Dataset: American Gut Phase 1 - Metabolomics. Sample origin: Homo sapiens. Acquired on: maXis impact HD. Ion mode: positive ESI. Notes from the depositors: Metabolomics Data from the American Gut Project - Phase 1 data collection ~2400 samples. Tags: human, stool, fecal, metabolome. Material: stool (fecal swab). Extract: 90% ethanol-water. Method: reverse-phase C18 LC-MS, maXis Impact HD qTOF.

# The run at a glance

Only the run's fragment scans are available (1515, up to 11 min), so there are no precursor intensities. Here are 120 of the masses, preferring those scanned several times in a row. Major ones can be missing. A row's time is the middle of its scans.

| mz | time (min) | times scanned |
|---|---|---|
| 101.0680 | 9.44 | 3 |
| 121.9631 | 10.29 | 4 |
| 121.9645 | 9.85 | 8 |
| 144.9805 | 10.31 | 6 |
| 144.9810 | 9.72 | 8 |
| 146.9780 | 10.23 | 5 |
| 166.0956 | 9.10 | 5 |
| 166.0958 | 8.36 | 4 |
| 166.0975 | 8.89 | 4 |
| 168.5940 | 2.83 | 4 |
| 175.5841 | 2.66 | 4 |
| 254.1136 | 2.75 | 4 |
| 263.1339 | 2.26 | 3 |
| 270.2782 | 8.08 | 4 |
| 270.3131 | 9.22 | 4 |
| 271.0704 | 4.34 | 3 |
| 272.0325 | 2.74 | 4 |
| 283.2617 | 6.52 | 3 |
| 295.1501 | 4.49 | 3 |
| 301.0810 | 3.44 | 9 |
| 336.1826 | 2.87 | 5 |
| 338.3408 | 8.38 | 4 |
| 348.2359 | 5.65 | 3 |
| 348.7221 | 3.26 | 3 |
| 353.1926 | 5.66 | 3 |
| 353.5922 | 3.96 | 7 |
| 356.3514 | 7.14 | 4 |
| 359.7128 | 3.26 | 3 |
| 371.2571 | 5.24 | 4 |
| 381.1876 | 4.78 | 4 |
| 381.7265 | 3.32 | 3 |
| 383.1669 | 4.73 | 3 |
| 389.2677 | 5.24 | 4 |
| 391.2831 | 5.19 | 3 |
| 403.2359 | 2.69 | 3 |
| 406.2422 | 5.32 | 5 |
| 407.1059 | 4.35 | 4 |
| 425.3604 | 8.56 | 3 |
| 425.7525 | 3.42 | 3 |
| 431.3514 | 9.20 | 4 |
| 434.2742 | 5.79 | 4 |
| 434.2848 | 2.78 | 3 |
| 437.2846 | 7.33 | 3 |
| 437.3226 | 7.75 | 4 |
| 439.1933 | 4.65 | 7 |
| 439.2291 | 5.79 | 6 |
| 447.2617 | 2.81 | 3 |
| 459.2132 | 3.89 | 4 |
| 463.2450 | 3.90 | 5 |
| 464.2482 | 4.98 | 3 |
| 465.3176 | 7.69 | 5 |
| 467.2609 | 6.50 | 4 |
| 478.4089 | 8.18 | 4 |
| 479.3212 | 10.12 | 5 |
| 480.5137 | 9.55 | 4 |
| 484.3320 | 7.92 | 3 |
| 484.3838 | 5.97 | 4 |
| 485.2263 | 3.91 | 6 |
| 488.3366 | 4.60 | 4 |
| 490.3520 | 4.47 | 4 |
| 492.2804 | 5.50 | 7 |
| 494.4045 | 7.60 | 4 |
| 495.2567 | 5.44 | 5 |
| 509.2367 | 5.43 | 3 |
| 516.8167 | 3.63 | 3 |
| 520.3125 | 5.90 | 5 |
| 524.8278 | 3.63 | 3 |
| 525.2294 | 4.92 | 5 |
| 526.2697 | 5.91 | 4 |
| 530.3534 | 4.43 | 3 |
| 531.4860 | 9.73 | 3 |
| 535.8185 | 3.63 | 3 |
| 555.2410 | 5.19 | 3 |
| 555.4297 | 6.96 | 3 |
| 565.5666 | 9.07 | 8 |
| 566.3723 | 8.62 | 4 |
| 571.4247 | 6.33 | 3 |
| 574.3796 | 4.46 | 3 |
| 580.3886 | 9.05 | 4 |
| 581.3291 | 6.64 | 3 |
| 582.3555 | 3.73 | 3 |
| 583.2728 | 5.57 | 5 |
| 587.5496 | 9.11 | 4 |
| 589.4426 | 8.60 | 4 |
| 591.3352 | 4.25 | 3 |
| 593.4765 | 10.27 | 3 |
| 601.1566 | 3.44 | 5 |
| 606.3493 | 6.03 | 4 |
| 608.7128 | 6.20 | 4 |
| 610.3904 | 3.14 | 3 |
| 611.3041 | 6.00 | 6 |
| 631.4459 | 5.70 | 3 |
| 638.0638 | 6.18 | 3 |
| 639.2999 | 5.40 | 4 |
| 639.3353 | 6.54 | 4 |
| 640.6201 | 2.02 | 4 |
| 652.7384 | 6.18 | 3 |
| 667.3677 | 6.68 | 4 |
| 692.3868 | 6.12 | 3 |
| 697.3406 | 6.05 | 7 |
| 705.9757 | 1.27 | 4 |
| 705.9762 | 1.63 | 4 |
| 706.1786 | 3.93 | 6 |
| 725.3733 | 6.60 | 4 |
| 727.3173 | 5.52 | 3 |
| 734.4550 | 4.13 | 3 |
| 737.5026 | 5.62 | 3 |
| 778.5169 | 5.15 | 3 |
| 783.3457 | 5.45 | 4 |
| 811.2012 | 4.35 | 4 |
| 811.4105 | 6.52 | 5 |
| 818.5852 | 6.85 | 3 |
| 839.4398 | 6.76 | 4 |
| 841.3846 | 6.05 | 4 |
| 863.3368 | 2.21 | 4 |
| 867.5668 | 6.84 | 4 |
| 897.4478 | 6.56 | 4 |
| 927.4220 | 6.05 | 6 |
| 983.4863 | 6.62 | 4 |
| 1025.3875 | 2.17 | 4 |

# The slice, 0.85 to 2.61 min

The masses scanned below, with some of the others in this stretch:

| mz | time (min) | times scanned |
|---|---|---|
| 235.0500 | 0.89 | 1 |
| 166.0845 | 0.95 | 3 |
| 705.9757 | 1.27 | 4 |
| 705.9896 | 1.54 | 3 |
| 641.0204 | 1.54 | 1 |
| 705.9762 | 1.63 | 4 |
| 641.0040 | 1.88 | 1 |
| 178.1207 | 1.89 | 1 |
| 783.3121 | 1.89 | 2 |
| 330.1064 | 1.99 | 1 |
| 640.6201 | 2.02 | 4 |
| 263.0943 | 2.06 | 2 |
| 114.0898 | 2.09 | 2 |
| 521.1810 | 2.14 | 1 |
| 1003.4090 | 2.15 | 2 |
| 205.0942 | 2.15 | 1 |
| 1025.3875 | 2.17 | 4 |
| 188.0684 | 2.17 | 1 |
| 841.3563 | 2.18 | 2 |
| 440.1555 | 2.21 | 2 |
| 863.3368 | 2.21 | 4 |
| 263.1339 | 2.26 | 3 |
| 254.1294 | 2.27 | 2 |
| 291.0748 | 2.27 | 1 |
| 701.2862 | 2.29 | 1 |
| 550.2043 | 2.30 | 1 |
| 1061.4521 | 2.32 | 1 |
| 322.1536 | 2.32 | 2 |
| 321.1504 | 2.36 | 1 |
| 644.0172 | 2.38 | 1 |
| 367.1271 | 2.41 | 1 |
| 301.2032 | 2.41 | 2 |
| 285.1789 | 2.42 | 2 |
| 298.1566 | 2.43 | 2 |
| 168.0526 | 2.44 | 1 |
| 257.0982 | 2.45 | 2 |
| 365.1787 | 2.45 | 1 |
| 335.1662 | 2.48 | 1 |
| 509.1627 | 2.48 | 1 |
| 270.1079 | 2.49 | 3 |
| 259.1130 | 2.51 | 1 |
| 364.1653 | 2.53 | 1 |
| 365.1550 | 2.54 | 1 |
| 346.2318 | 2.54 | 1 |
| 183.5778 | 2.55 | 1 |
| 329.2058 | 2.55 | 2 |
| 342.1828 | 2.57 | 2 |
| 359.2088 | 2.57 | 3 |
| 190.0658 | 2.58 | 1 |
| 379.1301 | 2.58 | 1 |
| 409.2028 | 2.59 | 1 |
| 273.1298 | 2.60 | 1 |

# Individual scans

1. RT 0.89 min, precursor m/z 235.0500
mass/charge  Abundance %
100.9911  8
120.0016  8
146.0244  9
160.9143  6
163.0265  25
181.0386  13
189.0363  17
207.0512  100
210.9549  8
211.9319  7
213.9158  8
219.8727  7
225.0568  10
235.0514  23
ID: Likely metal adduct ion. A better scan would help confirm this. (p = 0.86)

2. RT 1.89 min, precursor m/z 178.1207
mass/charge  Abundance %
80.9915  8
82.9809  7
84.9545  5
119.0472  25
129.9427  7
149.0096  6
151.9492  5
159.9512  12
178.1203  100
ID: Best ion formula, uncertain: C9H17NNaO+. This ion alone may not settle the call.

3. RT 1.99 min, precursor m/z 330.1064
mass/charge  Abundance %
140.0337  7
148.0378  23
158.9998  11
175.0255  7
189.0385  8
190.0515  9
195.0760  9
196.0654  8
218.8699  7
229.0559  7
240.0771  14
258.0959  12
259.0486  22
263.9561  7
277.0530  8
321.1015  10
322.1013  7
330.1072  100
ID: Low-mass fragments fit 140.0337 C6H6NO3+.

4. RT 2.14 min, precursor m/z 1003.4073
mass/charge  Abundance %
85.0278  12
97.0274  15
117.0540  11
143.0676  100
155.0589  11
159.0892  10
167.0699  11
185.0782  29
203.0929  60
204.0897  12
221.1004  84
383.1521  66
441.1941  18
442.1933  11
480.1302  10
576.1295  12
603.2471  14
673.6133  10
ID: Low-mass fragments fit 117.0540 C5H9O3+, 85.0278 C4H5O2+.

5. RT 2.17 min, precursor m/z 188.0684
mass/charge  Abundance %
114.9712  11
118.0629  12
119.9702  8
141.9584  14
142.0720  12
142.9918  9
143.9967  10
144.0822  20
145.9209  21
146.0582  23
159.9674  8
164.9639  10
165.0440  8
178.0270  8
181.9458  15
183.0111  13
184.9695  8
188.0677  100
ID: Losses from the precursor: C2H2O to 146.0582.

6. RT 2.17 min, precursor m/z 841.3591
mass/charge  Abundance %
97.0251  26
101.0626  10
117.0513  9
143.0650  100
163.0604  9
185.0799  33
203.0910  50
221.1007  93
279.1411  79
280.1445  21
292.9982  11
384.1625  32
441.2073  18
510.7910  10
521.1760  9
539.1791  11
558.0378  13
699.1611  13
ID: Best ion formula, uncertain: C33H61O24+. A better scan would help confirm this.

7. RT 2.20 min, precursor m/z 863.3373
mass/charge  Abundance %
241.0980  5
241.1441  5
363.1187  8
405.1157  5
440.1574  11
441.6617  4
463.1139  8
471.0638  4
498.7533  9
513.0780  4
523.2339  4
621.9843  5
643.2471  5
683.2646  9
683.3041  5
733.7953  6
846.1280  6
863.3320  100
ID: Best ion formula, uncertain: C33H60NaO24+. This ion alone may not settle the call.

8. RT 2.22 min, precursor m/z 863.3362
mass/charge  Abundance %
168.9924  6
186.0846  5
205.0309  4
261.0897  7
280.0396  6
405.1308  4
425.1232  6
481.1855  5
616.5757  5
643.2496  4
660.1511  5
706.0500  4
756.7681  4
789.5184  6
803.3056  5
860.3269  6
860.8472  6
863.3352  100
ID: Best ion formula, uncertain: C33H60NaO24+. This ion alone may not settle the call.

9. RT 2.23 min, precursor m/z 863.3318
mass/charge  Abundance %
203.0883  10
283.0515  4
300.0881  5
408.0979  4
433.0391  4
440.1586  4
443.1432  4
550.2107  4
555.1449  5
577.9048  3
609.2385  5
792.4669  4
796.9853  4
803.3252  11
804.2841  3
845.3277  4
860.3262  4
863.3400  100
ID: Best ion formula, uncertain: C33H60NaO24+. This ion alone may not settle the call.

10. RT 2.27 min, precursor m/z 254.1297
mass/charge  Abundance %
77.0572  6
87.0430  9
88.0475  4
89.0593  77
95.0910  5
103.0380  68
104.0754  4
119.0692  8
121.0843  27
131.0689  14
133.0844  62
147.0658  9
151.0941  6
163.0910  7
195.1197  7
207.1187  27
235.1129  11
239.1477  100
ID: No annotation.

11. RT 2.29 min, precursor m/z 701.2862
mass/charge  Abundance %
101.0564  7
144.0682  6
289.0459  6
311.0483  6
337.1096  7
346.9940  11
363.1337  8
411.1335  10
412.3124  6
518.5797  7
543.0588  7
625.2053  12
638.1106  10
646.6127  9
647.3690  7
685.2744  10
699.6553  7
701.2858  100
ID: Best ion formula, uncertain: C27H50NaO19+. This ion alone may not settle the call.

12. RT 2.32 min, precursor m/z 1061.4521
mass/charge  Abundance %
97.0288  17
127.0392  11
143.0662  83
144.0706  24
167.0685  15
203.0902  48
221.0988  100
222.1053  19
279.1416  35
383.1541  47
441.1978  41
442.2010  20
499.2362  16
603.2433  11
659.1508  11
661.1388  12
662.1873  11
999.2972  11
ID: Low-mass fragments fit 127.0392 C6H7O3+, 97.0288 C5H5O2+.

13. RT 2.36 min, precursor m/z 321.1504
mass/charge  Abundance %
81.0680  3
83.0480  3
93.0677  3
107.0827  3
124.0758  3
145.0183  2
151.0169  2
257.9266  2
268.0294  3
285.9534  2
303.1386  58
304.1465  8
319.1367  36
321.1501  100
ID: Losses from the precursor: H2O to 303.1386.

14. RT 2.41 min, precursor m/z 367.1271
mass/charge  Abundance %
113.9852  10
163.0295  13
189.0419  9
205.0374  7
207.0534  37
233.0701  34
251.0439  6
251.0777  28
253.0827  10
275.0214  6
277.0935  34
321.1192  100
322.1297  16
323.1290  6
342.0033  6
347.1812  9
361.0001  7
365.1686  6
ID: Best ion formula, uncertain: C20H19N2O5+. A better scan would help confirm this. (p = 0.83)

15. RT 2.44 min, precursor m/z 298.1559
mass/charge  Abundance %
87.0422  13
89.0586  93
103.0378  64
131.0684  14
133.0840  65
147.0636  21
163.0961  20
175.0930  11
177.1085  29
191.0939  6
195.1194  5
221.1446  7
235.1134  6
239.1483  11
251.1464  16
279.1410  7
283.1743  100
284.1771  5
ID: Low-mass fragments fit 89.0586 C4H9O2+. Possible markers: 89.0586 (polyethylene glycol unit).

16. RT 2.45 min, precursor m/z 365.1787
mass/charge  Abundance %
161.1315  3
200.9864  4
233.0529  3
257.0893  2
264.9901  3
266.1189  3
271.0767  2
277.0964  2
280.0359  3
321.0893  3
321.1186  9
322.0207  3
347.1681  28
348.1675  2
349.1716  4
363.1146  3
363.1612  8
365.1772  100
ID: Losses from the precursor: H2O to 347.1681. Low-mass fragments fit 161.1315 C12H17+.

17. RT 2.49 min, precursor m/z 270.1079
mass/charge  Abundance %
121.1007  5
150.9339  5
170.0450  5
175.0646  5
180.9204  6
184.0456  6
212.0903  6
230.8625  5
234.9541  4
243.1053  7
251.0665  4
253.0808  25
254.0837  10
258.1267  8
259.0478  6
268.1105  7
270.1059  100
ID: Losses from the precursor: NH3 to 253.0808. Low-mass fragments fit 121.1007 C9H13+.

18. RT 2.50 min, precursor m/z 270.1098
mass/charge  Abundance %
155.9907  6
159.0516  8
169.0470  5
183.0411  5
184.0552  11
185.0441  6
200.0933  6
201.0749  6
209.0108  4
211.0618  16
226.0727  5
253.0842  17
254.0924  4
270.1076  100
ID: Fragments: 253.0842 C12H9N6O+, 211.0618 C11H7N4O+. C12H12N7O+; most likely C12H11N7O as [M+H]+. No structure assigned. (p = 0.71).
Structure candidates for C12H11N7O [M+H]+, most likely first: 4-(2,4,7-triaminopteridin-6-yl)phenol, Nc1nc(N)c2nc(-c3ccc(O)cc3)c(N)nc2n1: 0.36; Nc1nc(N)c2nc(-c3cccc(O)c3)c(N)nc2n1 (in silico): 0.07; not listed: 0.57

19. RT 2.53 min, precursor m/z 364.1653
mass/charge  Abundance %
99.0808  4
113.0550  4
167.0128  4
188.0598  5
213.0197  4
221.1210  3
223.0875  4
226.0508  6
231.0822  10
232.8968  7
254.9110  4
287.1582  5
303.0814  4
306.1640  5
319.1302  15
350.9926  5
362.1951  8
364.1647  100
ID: Fragment formulas: 226.0508 C13H8NO3+, 223.0875 C14H11N2O+, 99.0808 C6H11O+. Best ion formula, uncertain: C21H22N3O3+.

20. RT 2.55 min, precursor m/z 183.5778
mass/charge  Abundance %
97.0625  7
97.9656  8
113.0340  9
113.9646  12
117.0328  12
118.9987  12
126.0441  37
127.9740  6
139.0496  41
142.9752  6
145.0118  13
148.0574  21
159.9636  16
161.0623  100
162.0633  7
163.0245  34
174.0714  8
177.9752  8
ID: Unassigned.

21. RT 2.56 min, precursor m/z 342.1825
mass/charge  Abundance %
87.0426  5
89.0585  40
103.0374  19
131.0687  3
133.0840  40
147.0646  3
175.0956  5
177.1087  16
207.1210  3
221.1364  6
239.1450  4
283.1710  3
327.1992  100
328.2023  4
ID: Probably not a sample metabolite as such: magnesium adduct ion, MgC18H28N3S+. (p = 0.64)

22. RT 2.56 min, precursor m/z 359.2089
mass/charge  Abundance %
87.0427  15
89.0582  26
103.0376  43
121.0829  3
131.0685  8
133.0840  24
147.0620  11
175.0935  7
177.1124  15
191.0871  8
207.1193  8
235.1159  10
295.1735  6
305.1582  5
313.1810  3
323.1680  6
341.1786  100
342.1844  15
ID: Probably not a sample metabolite as such: magnesium adduct ion, MgC17H35O4S+. (p = 0.81)

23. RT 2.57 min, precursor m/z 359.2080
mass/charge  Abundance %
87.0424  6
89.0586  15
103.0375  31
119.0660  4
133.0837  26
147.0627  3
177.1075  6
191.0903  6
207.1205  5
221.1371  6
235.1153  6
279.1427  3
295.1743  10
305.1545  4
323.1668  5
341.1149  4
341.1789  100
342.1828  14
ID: Probably not a sample metabolite as such: magnesium adduct ion, MgC17H35O4S+. (p = 0.81)

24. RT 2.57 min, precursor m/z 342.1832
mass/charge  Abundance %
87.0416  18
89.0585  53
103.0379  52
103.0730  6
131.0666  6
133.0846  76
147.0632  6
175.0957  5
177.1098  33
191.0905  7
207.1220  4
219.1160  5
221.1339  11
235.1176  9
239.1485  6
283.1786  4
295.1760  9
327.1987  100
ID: Probably not a sample metabolite as such: magnesium adduct ion, MgC18H28N3S+. (p = 0.64)

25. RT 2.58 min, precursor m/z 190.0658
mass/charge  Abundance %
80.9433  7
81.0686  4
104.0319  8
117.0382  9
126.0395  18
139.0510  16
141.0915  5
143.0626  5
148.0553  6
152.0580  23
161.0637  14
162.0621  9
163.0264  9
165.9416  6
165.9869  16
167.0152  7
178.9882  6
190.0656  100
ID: Losses from the precursor: C2H2O to 148.0553. Low-mass fragments fit 141.0915 C8H13O2+.

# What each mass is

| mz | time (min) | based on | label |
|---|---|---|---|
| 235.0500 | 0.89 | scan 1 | probably a metal adduct ion |
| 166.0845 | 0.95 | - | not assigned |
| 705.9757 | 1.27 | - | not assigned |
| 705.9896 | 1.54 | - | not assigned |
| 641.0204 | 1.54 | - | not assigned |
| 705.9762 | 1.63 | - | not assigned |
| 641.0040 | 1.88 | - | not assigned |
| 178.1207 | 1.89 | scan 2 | tentatively C9H17NNaO+ |
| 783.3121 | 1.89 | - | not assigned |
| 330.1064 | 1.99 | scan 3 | not assigned |
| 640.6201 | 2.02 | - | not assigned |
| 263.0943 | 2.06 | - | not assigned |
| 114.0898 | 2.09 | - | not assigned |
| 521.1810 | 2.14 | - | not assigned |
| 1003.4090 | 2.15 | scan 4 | not assigned |
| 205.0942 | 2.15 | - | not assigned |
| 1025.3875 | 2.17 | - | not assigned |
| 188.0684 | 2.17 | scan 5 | not assigned |
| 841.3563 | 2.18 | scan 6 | tentatively C33H61O24+ |
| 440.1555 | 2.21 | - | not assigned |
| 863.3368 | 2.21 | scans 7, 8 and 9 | tentatively C33H60NaO24+ |
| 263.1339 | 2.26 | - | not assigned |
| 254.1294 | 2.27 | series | probably an ethoxylated polymer, in a series with steps of C2H4O |
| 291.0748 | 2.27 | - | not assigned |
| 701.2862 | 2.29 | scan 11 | tentatively C27H50NaO19+ |
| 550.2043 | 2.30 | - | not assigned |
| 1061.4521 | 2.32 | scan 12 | not assigned |
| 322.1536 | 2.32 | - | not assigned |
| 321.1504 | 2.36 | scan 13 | not assigned |
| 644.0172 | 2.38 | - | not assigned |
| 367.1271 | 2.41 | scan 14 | tentatively C20H19N2O5+ |
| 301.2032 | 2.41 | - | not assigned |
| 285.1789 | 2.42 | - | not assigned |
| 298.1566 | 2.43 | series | probably an ethoxylated polymer, in a series with steps of C2H4O |
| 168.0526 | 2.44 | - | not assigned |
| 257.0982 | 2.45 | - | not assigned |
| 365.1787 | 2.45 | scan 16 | not assigned |
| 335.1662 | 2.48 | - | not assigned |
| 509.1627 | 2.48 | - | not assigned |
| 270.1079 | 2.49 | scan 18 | probably C12H11N7O [M+H]+ |
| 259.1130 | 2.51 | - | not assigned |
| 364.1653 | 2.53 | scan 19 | tentatively C21H22N3O3+ |
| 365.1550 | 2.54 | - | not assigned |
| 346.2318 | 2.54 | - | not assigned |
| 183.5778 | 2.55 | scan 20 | not assigned |
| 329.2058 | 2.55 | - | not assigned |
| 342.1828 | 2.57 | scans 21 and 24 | probably a magnesium adduct ion, in a PEG-type series, so probably a contaminant |
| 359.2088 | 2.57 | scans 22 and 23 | probably a magnesium adduct ion |
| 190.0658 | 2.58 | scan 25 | not assigned |
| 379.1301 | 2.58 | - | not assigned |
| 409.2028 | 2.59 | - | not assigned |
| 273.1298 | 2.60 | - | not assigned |